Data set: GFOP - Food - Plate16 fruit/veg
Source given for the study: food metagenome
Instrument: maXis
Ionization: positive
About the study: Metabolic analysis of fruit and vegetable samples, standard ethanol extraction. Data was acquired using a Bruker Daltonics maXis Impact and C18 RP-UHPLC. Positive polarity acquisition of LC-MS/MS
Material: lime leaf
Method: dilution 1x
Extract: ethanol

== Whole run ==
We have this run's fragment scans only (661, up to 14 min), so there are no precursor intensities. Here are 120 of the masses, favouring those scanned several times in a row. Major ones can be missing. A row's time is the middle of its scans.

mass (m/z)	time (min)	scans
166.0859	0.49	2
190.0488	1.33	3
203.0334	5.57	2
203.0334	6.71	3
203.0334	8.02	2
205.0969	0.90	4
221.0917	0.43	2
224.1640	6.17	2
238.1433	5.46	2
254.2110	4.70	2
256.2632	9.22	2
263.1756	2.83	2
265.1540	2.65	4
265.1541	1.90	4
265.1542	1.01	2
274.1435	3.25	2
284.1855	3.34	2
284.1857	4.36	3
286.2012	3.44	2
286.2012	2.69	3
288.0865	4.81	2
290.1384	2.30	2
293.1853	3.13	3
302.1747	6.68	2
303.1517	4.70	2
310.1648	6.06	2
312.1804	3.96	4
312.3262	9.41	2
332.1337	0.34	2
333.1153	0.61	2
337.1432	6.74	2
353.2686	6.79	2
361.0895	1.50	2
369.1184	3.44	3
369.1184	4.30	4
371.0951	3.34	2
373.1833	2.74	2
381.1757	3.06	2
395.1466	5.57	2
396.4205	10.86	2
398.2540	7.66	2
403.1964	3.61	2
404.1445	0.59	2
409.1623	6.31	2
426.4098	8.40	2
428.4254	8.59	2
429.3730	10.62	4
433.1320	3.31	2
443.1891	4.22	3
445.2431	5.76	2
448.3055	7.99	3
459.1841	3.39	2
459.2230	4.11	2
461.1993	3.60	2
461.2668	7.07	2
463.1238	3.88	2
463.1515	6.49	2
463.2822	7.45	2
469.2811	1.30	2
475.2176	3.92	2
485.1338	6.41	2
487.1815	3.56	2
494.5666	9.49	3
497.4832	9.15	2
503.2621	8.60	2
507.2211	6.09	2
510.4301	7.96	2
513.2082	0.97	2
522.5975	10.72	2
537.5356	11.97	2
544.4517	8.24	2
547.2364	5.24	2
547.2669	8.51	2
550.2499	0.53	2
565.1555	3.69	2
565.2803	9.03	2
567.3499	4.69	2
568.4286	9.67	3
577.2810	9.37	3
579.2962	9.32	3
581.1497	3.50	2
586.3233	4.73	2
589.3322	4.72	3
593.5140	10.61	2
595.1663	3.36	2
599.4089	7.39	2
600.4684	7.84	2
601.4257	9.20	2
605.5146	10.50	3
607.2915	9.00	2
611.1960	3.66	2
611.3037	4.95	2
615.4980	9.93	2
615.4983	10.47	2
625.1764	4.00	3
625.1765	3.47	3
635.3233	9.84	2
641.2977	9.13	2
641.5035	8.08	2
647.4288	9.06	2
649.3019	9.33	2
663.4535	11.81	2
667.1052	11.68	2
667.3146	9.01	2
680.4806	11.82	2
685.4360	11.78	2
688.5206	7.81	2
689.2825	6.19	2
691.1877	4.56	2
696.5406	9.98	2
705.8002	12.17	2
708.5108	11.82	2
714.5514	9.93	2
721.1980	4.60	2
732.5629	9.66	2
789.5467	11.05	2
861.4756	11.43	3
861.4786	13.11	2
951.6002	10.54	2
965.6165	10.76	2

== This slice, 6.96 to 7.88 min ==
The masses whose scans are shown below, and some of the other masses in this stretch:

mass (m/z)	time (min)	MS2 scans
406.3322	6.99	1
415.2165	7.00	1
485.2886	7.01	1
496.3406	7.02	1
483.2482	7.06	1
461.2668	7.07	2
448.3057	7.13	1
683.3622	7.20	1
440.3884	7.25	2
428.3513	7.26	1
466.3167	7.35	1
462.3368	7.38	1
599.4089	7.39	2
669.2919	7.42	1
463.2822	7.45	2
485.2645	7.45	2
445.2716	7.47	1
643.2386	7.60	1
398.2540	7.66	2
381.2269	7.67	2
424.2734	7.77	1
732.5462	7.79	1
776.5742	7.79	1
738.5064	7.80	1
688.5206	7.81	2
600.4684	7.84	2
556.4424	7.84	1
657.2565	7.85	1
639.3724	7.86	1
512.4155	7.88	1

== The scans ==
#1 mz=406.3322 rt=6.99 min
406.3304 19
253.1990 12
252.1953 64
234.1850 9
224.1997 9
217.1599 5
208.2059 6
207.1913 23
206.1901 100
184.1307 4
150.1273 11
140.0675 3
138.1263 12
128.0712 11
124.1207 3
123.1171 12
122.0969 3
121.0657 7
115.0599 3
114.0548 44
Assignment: Composition C25H44NO3+; not identified further. Estimated probability 0.97.
Peaks: 114.0548 C5H8NO2+; 123.1171 C9H15+; 128.0712 C6H10NO2+; 150.1273 C10H16N+; 206.1901 C14H24N+; 208.2059 C14H26N+; 224.1997 C14H26NO+; 234.1850 C15H24NO+; 252.1953 C15H26NO2+; 406.3304 C25H44NO3+ (precursor)

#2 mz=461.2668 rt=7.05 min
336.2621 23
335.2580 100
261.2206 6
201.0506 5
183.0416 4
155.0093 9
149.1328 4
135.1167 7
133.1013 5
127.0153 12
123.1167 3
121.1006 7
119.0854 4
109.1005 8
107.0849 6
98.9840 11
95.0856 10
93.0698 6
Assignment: Ion C23H42O7P+, likely [M+H]+ of C23H41O7P; structure open. Estimated probability 1.00. Class: Glycerophospholipids.
Peaks: 93.0698 C7H9+; 95.0856 C7H11+; 98.9840 H4O4P+; 107.0849 C8H11+; 109.1005 C8H13+; 121.1006 C9H13+; 127.0153 C2H8O4P+; 133.1013 C10H13+; 135.1167 C10H15+; 149.1328 C11H17+; 155.0093 C3H8O5P+; 261.2206 C18H29O+; 335.2580 C21H35O3+
Ranked candidates for C23H41O7P [M+H]+: CCC=CCC=CCC=CCCCCCCCC(=O)OCC(O)COP(=O)(O)OCC 0.44; CCC=CCC=CCC=CCCCCCCCC(=O)OC(CO)COP(=O)(O)OCC (in silico) 0.04; not listed 0.52

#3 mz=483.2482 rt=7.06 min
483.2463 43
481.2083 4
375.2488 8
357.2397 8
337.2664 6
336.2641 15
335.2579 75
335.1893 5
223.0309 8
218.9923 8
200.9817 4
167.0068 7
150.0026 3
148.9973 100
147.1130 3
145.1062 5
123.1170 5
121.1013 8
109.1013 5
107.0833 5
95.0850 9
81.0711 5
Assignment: Comes out with scan 2, and together they fit one molecule, C23H41O7P, as [M+H]+ there and [M+Na]+ here. So this ion is probably C23H41NaO7P+.
Peaks: 95.0850 C7H11+; 109.1013 C8H13+; 121.1013 C9H13+; 123.1170 C9H15+; 148.9973 C2H7NaO4P+; 167.0068 C2H9NaO5P+; 335.2579 C21H35O3+; 375.2488 C21H36NaO4+; 483.2463 C23H41NaO7P+ (precursor)
Ranked candidates for C23H41O7P [M+Na]+: CCC=CCC=CCC=CCCCCCCCC(=O)OCC(O)COP(=O)(O)OCC 0.43; CCC=CCC=CCC=CCCCCCCCC(=O)OC(CO)COP(=O)(O)OCC (in silico) 0.03; not listed 0.54

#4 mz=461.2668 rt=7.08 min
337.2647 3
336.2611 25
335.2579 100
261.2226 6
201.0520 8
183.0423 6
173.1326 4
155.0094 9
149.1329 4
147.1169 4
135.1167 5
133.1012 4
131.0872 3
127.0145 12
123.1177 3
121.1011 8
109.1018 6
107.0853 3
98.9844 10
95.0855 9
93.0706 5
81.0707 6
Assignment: Ion C23H42O7P+, likely [M+H]+ of C23H41O7P; structure open. Estimated probability 0.99. Class: Glycerophospholipids.
Peaks: 81.0707 C6H9+; 93.0706 C7H9+; 95.0855 C7H11+; 98.9844 H4O4P+; 109.1018 C8H13+; 121.1011 C9H13+; 127.0145 C2H8O4P+; 133.1012 C10H13+; 135.1167 C10H15+; 149.1329 C11H17+; 155.0094 C3H8O5P+; 173.1326 C13H17+; 183.0423 C5H12O5P+; 201.0520 C5H14O6P+; 335.2579 C21H35O3+
Ranked candidates for C23H41O7P [M+H]+: CCC=CCC=CCC=CCCCCCCCC(=O)OCC(O)COP(=O)(O)OCC 0.44; CCC=CCC=CCC=CCCCCCCCC(=O)OC(CO)COP(=O)(O)OCC (in silico) 0.04; not listed 0.52

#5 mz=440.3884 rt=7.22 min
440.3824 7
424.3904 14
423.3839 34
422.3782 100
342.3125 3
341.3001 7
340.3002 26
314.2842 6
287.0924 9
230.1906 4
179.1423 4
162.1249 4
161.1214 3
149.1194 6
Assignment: Ion formula probably C30H50NO+. Estimated probability 0.63.
Peaks: 230.1906 C16H24N+; 314.2842 C22H36N+; 340.3002 C24H38N+; 422.3782 C30H48N+ (H2O lost)
Ranked candidates for C30H49NO [M+H]+: CC(C)=CCCC(C)C1CCC2(C)C3=C(CCC12C)C1(C)CCC(=NO)C(C)(C)C1CC3 0.21; CCC=CCC=CCC=CCCCCCCCCCCCCCCCc1ccc(C=O)[nH]1 0.09; C=C(C)C1CCC2(C)CCC3(C)C(CCC4C5(C)CCC(=NO)C(C)(C)C5CCC43C)C12 0.03; C=C(CCC(C)C1CCN=C2C3=C(CCC21C)C1(C)CCC(O)C(C)(C)C1CC3)C(C)C 0.03; not listed 0.64

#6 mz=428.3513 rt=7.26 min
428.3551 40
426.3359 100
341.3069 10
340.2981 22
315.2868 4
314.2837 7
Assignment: Ion formula probably C28H46NO2+.

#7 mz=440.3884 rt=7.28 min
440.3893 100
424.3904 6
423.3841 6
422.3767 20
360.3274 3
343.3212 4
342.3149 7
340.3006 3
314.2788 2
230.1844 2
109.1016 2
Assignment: Ion formula probably C30H50NO+. Estimated probability 0.63.
Peaks: 109.1016 C8H13+; 340.3006 C24H38N+; 342.3149 C24H40N+ (C6H10O lost); 343.3212 C24H41N+•; 360.3274 C24H42NO+ (C6H8 lost); 422.3767 C30H48N+ (H2O lost); 423.3841 C30H49N+•; 440.3893 C30H50NO+ (precursor)
Ranked candidates for C30H49NO [M+H]+: CC(C)=CCCC(C)C1CCC2(C)C3=C(CCC12C)C1(C)CCC(=NO)C(C)(C)C1CC3 0.21; CCC=CCC=CCC=CCCCCCCCCCCCCCCCc1ccc(C=O)[nH]1 0.09; C=C(C)C1CCC2(C)CCC3(C)C(CCC4C5(C)CCC(=NO)C(C)(C)C5CCC43C)C12 0.03; C=C(CCC(C)C1CCN=C2C3=C(CCC21C)C1(C)CCC(O)C(C)(C)C1CC3)C(C)C 0.03; not listed 0.64

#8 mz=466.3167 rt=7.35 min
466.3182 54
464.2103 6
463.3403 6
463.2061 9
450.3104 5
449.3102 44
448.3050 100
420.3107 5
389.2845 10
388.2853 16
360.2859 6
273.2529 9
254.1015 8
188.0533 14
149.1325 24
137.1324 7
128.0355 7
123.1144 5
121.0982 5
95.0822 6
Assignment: Composition C26H44NO6+; not identified further. Estimated probability 0.96.
Peaks: 137.1324 C10H17+; 149.1325 C11H17+; 254.1015 C12H16NO5+; 388.2853 C24H38NO3+ (C2H6O3 lost); 420.3107 C25H42NO4+ (CH2O2 lost); 448.3050 C26H42NO5+ (H2O lost); 466.3182 C26H44NO6+ (precursor)

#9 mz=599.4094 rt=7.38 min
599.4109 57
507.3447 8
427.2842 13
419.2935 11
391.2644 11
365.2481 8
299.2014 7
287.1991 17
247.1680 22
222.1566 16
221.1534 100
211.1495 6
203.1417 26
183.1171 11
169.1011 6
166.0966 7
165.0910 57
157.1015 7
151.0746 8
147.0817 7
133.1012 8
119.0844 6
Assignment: Ion formula probably C40H55O4+. Estimated probability 0.76. Class: Prenol lipids.
Peaks: 119.0844 C9H11+; 133.1012 C10H13+; 151.0746 C9H11O2+; 157.1015 C12H13+; 165.0910 C10H13O2+; 169.1011 C13H13+; 183.1171 C14H15+; 203.1417 C14H19O+; 221.1534 C14H21O2+; 247.1680 C16H23O2+; 287.1991 C19H27O2+; 299.2014 C20H27O2+; 365.2481 C25H33O2+; 391.2644 C27H35O2+; 419.2935 C29H39O2+; 427.2842 C27H39O4+; 507.3447 C33H47O4+ (C7H8 lost); 599.4109 C40H55O4+ (precursor)

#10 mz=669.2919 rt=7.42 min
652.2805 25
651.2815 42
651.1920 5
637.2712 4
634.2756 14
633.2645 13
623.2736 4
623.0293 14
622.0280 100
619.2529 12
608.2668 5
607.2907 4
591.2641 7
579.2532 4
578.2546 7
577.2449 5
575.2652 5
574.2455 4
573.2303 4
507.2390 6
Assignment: Ion formula probably C36H45O12+. Some main peaks are unassigned, so the spectrum may be mixed.

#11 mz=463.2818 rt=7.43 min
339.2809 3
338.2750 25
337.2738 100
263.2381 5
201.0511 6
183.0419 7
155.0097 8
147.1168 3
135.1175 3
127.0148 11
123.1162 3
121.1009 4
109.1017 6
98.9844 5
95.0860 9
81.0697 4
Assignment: [M+H]+ of C23H43O7P; a weak lead is CCCCCC=CCC=CCCCCCCCC(=O)OCC(O)COP(=O)(O)OCC or something close to it. Estimated probability 0.53. Class: Glycerophospholipids.
Peaks: 81.0697 C6H9+; 95.0860 C7H11+; 98.9844 H4O4P+; 109.1017 C8H13+; 121.1009 C9H13+; 127.0148 C2H8O4P+; 155.0097 C3H8O5P+; 183.0419 C5H12O5P+; 201.0511 C5H14O6P+; 263.2381 C18H31O+; 337.2738 C21H37O3+
Ranked candidates for C23H43O7P [M+H]+: CCCCCC=CCC=CCCCCCCCC(=O)OCC(O)COP(=O)(O)OCC 0.41; CCCCCC=CCC=CCCCCCCCC(=O)OC(CO)COP(=O)(O)OCC (in silico) 0.05; not listed 0.54

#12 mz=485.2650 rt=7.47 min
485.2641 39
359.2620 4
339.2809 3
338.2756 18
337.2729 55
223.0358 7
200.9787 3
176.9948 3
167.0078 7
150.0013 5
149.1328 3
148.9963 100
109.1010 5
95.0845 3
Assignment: Appears at about the same time as scan 11, and the two masses fit one molecule, C23H43O7P, as [M+H]+ there and [M+Na]+ here. [M+Na]+ of C23H43O7P; a weak lead is CCCCCC=CCC=CCCCCCCCC(=O)OCC(O)COP(=O)(O)OCC or something close to it. Estimated probability 0.52. Class: Glycerophospholipids.
Peaks: 109.1010 C8H13+; 148.9963 C2H7NaO4P+; 167.0078 C2H9NaO5P+; 337.2729 C21H37O3+; 485.2641 C23H43NaO7P+ (precursor)
Ranked candidates for C23H43O7P [M+Na]+: CCCCCC=CCC=CCCCCCCCC(=O)OCC(O)COP(=O)(O)OCC 0.35; CCCCCC=CCC=CCCCCCCCC(=O)OCC(O)COP(=O)(OC)OC (in silico) 0.07; not listed 0.58

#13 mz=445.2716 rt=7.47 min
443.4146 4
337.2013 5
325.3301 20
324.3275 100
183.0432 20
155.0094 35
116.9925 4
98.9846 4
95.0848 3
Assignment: Composition C23H42O6P+; not identified further. Another ion of the same compound would help confirm this. Some main peaks are unassigned, so the spectrum may be mixed.

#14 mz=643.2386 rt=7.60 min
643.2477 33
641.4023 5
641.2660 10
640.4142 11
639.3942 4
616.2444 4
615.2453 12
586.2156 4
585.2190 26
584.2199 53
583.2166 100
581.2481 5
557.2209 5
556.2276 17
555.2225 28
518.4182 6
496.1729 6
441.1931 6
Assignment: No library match. No formula scored well. Neutral losses: CO to 615.2453, C2H4O2 to 583.2166.

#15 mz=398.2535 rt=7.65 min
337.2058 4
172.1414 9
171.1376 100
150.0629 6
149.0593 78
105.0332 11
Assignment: Ion C21H36NO6+, likely [M+NH4]+ of C21H32O6; structure open. Estimated probability 1.00. Class: Benzene and substituted derivatives.
Peaks: 105.0332 C7H5O+; 149.0593 C9H9O2+; 171.1376 C10H19O2+
Ranked candidates for C21H32O6 [M+NH4]+: 2-[2-[2-(2-ethylhexanoyloxy)ethoxy]ethoxy]ethyl benzoate, CCCCC(CC)C(=O)OCCOCCOCCOC(=O)c1ccccc1 0.47; not listed 0.53

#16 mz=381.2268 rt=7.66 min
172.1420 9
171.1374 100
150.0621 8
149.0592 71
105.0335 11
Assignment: Elutes with scan 15, and the two masses fit one molecule, C21H32O6, as [M+NH4]+ there and [M+H]+ here. The ion is then C21H33O6+.
Peaks: 105.0335 C7H5O+; 149.0592 C9H9O2+; 171.1374 C10H19O2+
Ranked candidates for C21H32O6 [M+H]+: 2-[2-(2-octanoyloxyethoxy)ethoxy]ethyl benzoate, CCCCCCCC(=O)OCCOCCOCCOC(=O)c1ccccc1 0.46; 2-[2-[2-(2-ethylhexanoyloxy)ethoxy]ethoxy]ethyl benzoate, CCCCC(CC)C(=O)OCCOCCOCCOC(=O)c1ccccc1 0.06; not listed 0.48

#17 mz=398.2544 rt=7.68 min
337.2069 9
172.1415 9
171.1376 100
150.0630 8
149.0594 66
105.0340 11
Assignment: Ion C21H36NO6+, likely [M+NH4]+ of C21H32O6; structure open. Estimated probability 0.99. Class: Benzene and substituted derivatives.
Peaks: 105.0340 C7H5O+; 149.0594 C9H9O2+; 171.1376 C10H19O2+
Ranked candidates for C21H32O6 [M+NH4]+: 2-[2-[2-(2-ethylhexanoyloxy)ethoxy]ethoxy]ethyl benzoate, CCCCC(CC)C(=O)OCCOCCOCCOC(=O)c1ccccc1 0.47; not listed 0.53

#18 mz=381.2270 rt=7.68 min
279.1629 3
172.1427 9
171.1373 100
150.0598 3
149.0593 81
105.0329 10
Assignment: Comes out with scan 15, and the two masses fit one molecule, C21H32O6, as [M+NH4]+ there and [M+H]+ here. So this ion is probably C21H33O6+.
Peaks: 105.0329 C7H5O+; 149.0593 C9H9O2+; 171.1373 C10H19O2+
Ranked candidates for C21H32O6 [M+H]+: 2-[2-(2-octanoyloxyethoxy)ethoxy]ethyl benzoate, CCCCCCCC(=O)OCCOCCOCCOC(=O)c1ccccc1 0.46; 2-[2-[2-(2-ethylhexanoyloxy)ethoxy]ethoxy]ethyl benzoate, CCCCC(CC)C(=O)OCCOCCOCCOC(=O)c1ccccc1 0.06; not listed 0.48

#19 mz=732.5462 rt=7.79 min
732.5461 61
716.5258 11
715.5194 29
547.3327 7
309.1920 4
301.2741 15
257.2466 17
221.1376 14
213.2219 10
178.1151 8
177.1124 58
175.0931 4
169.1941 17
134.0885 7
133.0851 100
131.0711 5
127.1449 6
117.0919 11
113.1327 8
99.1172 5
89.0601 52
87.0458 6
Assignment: [M+NH4]+ of C36H74O13; a weak lead is CCCCCCCCCCCCOCCOCCOCCOCCOCCOCCOCCOCCOCCOCCOCCOCCO or something close to it. Estimated probability 0.52. Class: Organooxygen compounds.
Peaks: 89.0601 C4H9O2+; 99.1172 C7H15+; 113.1327 C8H17+; 133.0851 C6H13O3+; 169.1941 C12H25+; 177.1124 C8H17O4+; 213.2219 C14H29O+; 221.1376 C10H21O5+; 257.2466 C16H33O2+; 301.2741 C18H37O3+; 309.1920 C14H29O7+; 547.3327 C24H51O13+; 715.5194 C36H75O13+ (NH3 lost); 732.5461 C36H78NO13+ (precursor)
Ranked candidates for C36H74O13 [M+NH4]+: CCCCCCCCCCCCOCCOCCOCCOCCOCCOCCOCCOCCOCCOCCOCCOCCO 0.42; not listed 0.58

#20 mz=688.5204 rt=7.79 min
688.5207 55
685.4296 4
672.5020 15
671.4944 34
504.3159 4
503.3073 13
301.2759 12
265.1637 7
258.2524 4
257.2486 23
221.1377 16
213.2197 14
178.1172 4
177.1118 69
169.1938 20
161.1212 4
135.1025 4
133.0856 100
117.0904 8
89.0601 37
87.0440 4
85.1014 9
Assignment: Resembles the [M+NH4]+ spectrum of Polidocanol (CCCCCCCCCCCCOCCOCCOCCOCCOCCOCCOCCOCCOCCO, m/z 600.4681); the precursor differs by +C4H8O2. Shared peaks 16, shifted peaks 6. Likely C34H70O12, observed as [M+NH4]+. The formula is firmer than the structure.
Peaks: 85.1014 C6H13+; 87.0440 C4H7O2+; 89.0601 C4H9O2+; 117.0904 C6H13O2+; 133.0856 C6H13O3+; 169.1938 C12H25+; 177.1118 C8H17O4+; 213.2197 C14H29O+; 221.1377 C10H21O5+; 257.2486 C16H33O2+; 265.1637 C12H25O6+; 301.2759 C21H35N+•; 503.3073 C22H47O12+; 671.4944 C34H71O12+ (NH3 lost); 688.5207 C34H74NO12+ (precursor)

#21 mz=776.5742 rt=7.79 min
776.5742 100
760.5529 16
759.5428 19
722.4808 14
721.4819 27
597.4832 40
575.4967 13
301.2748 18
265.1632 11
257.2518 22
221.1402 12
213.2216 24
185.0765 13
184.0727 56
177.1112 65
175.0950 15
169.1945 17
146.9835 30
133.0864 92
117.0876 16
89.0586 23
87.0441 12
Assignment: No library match. No formula scored well. Low-mass fragments fit 169.1945 C12H25+, 133.0864 C6H13O3+, 89.0586 C4H9O2+, 87.0441 C4H7O2+.

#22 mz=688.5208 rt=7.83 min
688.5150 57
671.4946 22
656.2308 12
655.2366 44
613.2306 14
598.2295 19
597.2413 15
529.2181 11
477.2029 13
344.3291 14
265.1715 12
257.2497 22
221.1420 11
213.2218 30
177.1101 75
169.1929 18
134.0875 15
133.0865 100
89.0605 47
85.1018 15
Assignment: Ion C34H74NO12+, likely [M+NH4]+ of C34H70O12; structure open.

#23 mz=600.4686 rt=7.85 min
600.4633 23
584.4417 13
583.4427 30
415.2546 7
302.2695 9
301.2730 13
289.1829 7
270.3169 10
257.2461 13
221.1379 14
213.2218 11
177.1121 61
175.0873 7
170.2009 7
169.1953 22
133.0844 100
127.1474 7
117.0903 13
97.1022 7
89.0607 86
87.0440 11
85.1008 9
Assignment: [M+NH4]+ of C30H62O10; a weak lead is Polidocanol, CCCCCCCCCCCCOCCOCCOCCOCCOCCOCCOCCOCCOCCO or something close to it.

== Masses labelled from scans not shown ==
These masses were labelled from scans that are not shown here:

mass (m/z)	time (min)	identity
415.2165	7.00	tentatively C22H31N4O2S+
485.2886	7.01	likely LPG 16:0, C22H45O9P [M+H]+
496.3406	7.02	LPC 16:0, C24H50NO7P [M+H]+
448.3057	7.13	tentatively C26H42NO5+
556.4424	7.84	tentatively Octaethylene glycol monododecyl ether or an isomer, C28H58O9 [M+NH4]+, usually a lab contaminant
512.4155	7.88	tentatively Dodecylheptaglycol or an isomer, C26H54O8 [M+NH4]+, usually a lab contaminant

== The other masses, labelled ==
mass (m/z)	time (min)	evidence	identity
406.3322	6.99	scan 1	C25H44NO3+
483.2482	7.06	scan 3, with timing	probably [M+Na]+ of the molecule that gives 461.2668 (C23H41O7P)
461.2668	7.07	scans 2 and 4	probably C23H41O7P [M+H]+
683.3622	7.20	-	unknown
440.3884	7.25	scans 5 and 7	tentatively C30H50NO+
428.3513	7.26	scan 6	tentatively C28H46NO2+
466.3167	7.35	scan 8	C26H44NO6+
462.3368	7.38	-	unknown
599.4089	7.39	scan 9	tentatively C40H55O4+
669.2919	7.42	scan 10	tentatively C36H45O12+ (the spectrum may be mixed)
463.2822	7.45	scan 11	tentatively CCCCCC=CCC=CCCCCCCCC(=O)OCC(O)COP(=O)(O)OCC or an isomer, C23H43O7P [M+H]+
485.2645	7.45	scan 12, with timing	probably [M+Na]+ of the molecule that gives 463.2822 (tentatively CCCCCC=CCC=CCCCCCCCC(=O)OCC(O)COP(=O)(O)OCC or an isomer)
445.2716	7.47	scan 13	probably C23H42O6P+ (the spectrum may be mixed)
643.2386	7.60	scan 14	unknown
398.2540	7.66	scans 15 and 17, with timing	probably [M+NH4]+ of the molecule that gives 381.2269 (C21H32O6)
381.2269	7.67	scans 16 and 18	probably C21H32O6 [M+H]+
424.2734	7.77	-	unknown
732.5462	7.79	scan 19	tentatively CCCCCCCCCCCCOCCOCCOCCOCCOCCOCCOCCOCCOCCOCCOCCOCCO or an isomer, C36H74O13 [M+NH4]+, usually a lab contaminant
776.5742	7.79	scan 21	unknown
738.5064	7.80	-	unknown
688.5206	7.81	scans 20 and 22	probably C34H70O12 [M+NH4]+
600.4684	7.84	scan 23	tentatively Polidocanol or an isomer, C30H62O10 [M+NH4]+, usually a lab contaminant
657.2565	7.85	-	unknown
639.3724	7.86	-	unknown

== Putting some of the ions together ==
- At 7.07 min, 2 masses probably come from one molecule, C23H41O7P: 461.2668 [M+H]+ and 483.2482 [M+Na]+.
- At 7.45 min, 2 masses probably come from one molecule, tentatively CCCCCC=CCC=CCCCCCCCC(=O)OCC(O)COP(=O)(O)OCC or an isomer (C23H43O7P): 463.2822 [M+H]+ and 485.2645 [M+Na]+.
- At 7.67 min, 2 masses probably come from one molecule, C21H32O6: 381.2269 [M+H]+ and 398.2540 [M+NH4]+.